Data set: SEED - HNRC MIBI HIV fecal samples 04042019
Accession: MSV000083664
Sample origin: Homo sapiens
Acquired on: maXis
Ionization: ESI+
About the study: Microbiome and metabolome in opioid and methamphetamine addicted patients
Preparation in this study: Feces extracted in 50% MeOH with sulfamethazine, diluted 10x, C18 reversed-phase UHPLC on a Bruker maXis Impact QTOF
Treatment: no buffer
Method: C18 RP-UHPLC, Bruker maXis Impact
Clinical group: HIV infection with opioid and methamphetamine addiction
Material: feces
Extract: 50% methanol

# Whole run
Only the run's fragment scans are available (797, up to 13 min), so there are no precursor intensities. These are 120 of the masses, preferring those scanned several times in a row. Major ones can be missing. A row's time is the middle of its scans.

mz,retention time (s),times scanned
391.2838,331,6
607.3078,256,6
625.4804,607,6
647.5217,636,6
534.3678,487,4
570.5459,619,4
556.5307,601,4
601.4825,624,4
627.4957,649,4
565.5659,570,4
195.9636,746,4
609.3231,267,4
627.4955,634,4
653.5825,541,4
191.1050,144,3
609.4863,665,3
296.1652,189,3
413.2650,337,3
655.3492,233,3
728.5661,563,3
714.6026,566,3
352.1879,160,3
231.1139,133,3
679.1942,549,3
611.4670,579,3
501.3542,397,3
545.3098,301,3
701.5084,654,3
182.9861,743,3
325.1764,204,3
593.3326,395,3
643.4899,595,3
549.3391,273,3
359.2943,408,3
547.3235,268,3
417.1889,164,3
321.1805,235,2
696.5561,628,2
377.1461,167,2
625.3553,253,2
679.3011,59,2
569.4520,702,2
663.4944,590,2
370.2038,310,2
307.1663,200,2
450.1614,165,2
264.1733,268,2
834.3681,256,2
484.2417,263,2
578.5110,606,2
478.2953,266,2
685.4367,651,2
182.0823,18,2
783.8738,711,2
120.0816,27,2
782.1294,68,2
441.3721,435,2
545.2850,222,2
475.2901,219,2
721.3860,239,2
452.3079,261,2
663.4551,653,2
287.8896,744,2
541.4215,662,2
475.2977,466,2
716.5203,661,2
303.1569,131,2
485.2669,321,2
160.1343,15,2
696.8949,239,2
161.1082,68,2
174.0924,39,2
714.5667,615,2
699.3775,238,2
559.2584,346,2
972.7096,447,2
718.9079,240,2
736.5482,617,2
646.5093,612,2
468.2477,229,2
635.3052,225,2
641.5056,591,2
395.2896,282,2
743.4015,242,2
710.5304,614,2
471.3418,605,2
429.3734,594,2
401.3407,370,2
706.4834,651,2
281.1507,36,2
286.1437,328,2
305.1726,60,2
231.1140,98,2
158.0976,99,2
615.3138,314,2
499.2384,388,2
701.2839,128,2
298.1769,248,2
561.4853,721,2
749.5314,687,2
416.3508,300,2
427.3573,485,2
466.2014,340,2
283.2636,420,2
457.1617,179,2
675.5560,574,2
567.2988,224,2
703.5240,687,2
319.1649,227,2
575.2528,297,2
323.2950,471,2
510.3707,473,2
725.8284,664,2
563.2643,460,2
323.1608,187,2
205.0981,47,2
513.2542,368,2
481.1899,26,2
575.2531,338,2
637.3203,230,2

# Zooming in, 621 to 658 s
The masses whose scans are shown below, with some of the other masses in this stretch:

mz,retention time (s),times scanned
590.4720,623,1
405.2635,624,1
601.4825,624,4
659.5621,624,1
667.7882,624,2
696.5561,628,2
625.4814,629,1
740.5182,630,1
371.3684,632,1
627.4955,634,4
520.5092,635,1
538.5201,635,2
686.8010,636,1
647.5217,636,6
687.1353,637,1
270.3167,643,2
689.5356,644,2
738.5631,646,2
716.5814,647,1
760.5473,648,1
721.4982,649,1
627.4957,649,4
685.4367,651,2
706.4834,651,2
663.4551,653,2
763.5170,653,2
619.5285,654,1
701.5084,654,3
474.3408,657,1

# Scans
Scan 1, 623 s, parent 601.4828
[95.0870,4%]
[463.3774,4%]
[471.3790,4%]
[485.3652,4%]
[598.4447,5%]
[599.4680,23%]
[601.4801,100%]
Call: Small ions: 95.0870 C7H11+. Formula candidates: C38H65O5+ 0.38.

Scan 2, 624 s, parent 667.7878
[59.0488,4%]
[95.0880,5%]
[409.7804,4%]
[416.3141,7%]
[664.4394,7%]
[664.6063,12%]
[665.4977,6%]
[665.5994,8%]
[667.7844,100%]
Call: Likely inorganic or metal-containing ion. A better scan would help confirm this.

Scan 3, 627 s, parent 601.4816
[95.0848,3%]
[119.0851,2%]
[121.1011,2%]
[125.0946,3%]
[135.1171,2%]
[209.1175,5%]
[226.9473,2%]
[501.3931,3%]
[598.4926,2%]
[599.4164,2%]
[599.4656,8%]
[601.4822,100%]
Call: Formula candidates: C38H65O5+ 0.35.

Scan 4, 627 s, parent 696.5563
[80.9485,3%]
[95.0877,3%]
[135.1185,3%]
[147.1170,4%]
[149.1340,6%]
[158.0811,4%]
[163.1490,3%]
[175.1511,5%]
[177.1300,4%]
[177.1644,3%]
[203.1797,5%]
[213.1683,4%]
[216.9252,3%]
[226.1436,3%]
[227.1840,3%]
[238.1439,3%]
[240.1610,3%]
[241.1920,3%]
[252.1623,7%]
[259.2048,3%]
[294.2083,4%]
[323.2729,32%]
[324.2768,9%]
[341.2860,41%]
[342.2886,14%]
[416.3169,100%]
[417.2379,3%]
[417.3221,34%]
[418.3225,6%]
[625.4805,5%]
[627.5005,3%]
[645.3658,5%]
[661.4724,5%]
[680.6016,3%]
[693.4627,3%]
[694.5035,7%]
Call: [M+H]+ of C44H73NO5; a weak lead is CCCCCC=CCC=CCCCCCCCC(=O)OC1CCC2(C)C(CCC3C2CCC2(C)C(C(C)CCC(=O)NCC(=O)O)CCC32)C1 or something close to it.
Peak formulas, by exact mass:
147.1170 C11H15+
149.1340 C11H17+
203.1797 C15H23+
252.1623 C14H22NO3+
323.2729 C24H35+
341.2860 C24H37O+
416.3169 C26H42NO3+
625.4805 C40H65O5+ (loss of C4H9N)

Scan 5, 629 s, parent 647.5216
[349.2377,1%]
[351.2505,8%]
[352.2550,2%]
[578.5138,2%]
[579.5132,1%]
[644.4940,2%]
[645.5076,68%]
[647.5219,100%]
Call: Likely inorganic or metal-containing ion. A better scan would help confirm this.

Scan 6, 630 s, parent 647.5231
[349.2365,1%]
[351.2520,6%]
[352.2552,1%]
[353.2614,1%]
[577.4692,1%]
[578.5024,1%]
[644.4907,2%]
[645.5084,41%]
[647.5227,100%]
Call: Likely inorganic or metal-containing ion. A better scan would help confirm this.

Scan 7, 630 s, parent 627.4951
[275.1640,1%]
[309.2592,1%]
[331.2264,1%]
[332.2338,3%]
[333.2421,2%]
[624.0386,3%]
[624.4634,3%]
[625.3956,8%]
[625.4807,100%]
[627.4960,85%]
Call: Formula candidates: C35H67N2O7+ 0.19; C40H67O5+ 0.16.

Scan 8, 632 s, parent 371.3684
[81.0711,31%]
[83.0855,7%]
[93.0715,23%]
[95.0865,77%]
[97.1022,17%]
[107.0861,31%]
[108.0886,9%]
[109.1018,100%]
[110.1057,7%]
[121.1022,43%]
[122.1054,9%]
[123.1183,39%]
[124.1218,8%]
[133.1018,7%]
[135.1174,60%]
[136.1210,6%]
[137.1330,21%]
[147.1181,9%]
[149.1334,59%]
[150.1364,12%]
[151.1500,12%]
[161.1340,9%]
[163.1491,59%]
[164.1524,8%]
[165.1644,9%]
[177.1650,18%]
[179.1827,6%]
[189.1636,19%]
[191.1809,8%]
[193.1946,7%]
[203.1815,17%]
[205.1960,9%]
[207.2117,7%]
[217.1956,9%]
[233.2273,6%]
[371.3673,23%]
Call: Composition C27H47+; not identified further.
Peak formulas, by exact mass:
81.0711 C6H9+
83.0855 C6H11+
93.0715 C7H9+
95.0865 C7H11+
97.1022 C7H13+
107.0861 C8H11+
109.1018 C8H13+
121.1022 C9H13+
123.1183 C9H15+
133.1018 C10H13+
135.1174 C10H15+
137.1330 C10H17+
147.1181 C11H15+
149.1334 C11H17+
151.1500 C11H19+
161.1340 C12H17+
163.1491 C12H19+
165.1644 C12H21+
177.1650 C13H21+ (loss of C14H26)
189.1636 C14H21+ (loss of C13H26)
191.1809 C14H23+ (loss of C13H24)
193.1946 C14H25+ (loss of C13H22)
203.1815 C15H23+ (loss of C12H24)
205.1960 C15H25+ (loss of C12H22)
207.2117 C15H27+ (loss of C12H20)
217.1956 C16H25+ (loss of C11H22)
233.2273 C17H29+ (loss of C10H18)
371.3673 C27H47+ (precursor)

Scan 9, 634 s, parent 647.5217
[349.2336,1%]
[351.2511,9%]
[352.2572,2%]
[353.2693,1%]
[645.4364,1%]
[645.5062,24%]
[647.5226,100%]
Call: Likely inorganic or metal-containing ion. A better scan would help confirm this.

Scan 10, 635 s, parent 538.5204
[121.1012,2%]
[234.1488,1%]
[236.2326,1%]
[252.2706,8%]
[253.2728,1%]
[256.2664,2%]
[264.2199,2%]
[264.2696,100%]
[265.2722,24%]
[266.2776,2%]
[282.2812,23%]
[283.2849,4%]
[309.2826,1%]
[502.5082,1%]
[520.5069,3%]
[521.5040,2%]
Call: Cer 18:1;O2/16:0, C34H67NO3, [M+H]+; ceramide by its class-specific fragments.
Peak formulas, by exact mass:
252.2706 C17H34N+
264.2696 C18H34N+
282.2812 C18H36NO+

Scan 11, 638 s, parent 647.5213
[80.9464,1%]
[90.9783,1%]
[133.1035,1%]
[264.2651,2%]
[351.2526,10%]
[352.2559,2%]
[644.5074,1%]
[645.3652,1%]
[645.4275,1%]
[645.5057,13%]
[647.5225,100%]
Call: Likely inorganic or metal-containing ion. A better scan would help confirm this.

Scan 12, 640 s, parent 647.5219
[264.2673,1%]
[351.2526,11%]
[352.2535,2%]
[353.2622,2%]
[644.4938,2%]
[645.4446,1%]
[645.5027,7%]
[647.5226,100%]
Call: Likely inorganic or metal-containing ion. A better scan would help confirm this.

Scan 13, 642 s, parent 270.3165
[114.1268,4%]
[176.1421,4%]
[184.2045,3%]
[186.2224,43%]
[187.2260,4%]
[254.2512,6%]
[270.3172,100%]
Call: Composition C18H40N+; not identified further. Class: Organonitrogen compounds.
Peak formulas, by exact mass:
114.1268 C7H16N+ (loss of C11H24)
184.2045 C12H26N+ (loss of C6H14)
186.2224 C12H28N+ (loss of C6H12)
270.3172 C18H40N+ (precursor)

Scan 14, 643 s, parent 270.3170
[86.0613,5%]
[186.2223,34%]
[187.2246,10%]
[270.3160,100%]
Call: Tentative composition C18H40N+.
Peak formulas, by exact mass:
186.2223 C12H28N+ (loss of C6H12)
270.3160 C18H40N+ (precursor)

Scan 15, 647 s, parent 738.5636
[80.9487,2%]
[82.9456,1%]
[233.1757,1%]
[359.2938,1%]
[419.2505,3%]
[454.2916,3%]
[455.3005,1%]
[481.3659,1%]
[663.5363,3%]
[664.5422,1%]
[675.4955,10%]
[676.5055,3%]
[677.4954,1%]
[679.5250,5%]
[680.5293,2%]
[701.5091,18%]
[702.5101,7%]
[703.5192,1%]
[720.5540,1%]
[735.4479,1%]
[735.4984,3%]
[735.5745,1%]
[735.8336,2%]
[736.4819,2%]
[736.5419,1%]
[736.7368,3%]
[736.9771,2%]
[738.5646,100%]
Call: Tentative composition C44H77NNaO6+. This ion alone may not settle the call.

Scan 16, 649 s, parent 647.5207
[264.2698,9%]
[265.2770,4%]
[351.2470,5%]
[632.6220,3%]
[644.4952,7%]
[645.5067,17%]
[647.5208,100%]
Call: Formula candidates: C35H71N2O8+ 0.11.

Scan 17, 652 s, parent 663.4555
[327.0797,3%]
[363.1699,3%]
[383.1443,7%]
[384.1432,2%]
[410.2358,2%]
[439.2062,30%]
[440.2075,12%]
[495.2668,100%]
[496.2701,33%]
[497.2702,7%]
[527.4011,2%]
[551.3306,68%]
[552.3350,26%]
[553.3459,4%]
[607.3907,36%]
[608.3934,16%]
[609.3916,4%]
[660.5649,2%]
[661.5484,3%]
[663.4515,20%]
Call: Tris(2,4-di-tert-butylphenyl)phosphate, C42H63O4P, [M+H]+, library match (level 2). SMILES CC(C)(C)c1cc(C(C)(C)C)ccc1OP(=O)(Oc1ccc(C(C)(C)C)cc1C(C)(C)C)Oc1ccc(C(C)(C)C)cc1C(C)(C)C Stereochemistry is not determined.
Peak formulas, by exact mass:
383.1443 C22H24O4P+
439.2062 C26H32O4P+
495.2668 C30H40O4P+ (loss of C12H24)
551.3306 C34H48O4P+ (loss of C8H16)
607.3907 C38H56O4P+ (loss of C4H8)
663.4515 C42H64O4P+ (precursor)

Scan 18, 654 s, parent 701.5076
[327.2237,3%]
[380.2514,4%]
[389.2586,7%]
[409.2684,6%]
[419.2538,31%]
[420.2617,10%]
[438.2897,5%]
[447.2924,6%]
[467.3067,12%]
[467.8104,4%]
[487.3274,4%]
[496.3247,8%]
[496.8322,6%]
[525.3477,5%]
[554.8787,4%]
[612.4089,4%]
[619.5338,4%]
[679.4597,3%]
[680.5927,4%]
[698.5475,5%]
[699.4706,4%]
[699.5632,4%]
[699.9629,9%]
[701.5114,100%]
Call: Tentative composition C44H70NaO5+. A better scan would help confirm this.

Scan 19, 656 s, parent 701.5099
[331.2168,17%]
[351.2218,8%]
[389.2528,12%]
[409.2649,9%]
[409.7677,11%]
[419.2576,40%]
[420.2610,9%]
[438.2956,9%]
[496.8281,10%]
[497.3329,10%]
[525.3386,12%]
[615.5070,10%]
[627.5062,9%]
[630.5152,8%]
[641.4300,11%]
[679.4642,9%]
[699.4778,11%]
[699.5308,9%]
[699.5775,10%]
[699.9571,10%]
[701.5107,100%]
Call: Tentative composition C44H70NaO5+. A better scan would help confirm this.

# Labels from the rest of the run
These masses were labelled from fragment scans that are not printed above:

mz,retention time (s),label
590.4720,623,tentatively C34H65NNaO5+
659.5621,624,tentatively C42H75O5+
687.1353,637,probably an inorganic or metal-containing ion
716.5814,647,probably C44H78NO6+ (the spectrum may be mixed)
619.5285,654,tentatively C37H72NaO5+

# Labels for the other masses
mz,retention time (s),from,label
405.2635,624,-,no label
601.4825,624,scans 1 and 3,no label
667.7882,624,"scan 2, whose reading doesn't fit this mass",no label
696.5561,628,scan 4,"tentatively CCCCCC=CCC=CCCCCCCCC(=O)OC1CCC2(C)C(CCC3C2CCC2(C)C(C(C)CCC(=O)NCC(=O)O)CCC32)C1 or an isomer, C44H73NO5 [M+H]+"
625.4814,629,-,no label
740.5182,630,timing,probably [M+2Na-H]+ of the molecule that gives 696.5561 (C44H73NO5)
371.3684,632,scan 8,C27H47+
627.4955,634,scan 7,no label
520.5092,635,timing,probably [M+H-H2O]+ of the molecule that gives 538.5201 (Cer 18:1;O2/16:0)
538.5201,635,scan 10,"Cer 18:1;O2/16:0, C34H67NO3 [M+H]+"
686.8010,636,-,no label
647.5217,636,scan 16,no label
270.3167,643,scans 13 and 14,C18H40N+
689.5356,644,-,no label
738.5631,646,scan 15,tentatively C44H77NNaO6+
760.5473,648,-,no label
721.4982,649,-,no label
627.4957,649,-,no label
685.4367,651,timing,"probably [M+Na]+ of the molecule that gives 663.4551 (putatively Tris(2,4-di-tert-butylphenyl)phosphate), usually a lab contaminant"
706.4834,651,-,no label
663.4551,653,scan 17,"putatively Tris(2,4-di-tert-butylphenyl)phosphate, C42H63O4P [M+H]+, usually a lab contaminant"
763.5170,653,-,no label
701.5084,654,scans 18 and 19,tentatively C44H70NaO5+
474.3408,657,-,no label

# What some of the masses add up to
- At 628 s, 2 masses probably come from one molecule, tentatively CCCCCC=CCC=CCCCCCCCC(=O)OC1CCC2(C)C(CCC3C2CCC2(C)C(C(C)CCC(=O)NCC(=O)O)CCC32)C1 or an isomer (C44H73NO5): 696.5561 [M+H]+ and 740.5182 [M+2Na-H]+.
- At 635 s, 2 masses probably come from one molecule, Cer 18:1;O2/16:0 (C34H67NO3): 538.5201 [M+H]+ and 520.5092 [M+H-H2O]+.
- At 653 s, 2 masses probably come from one molecule, putatively Tris(2,4-di-tert-butylphenyl)phosphate (C42H63O4P), usually a lab contaminant: 663.4551 [M+H]+ and 685.4367 [M+Na]+.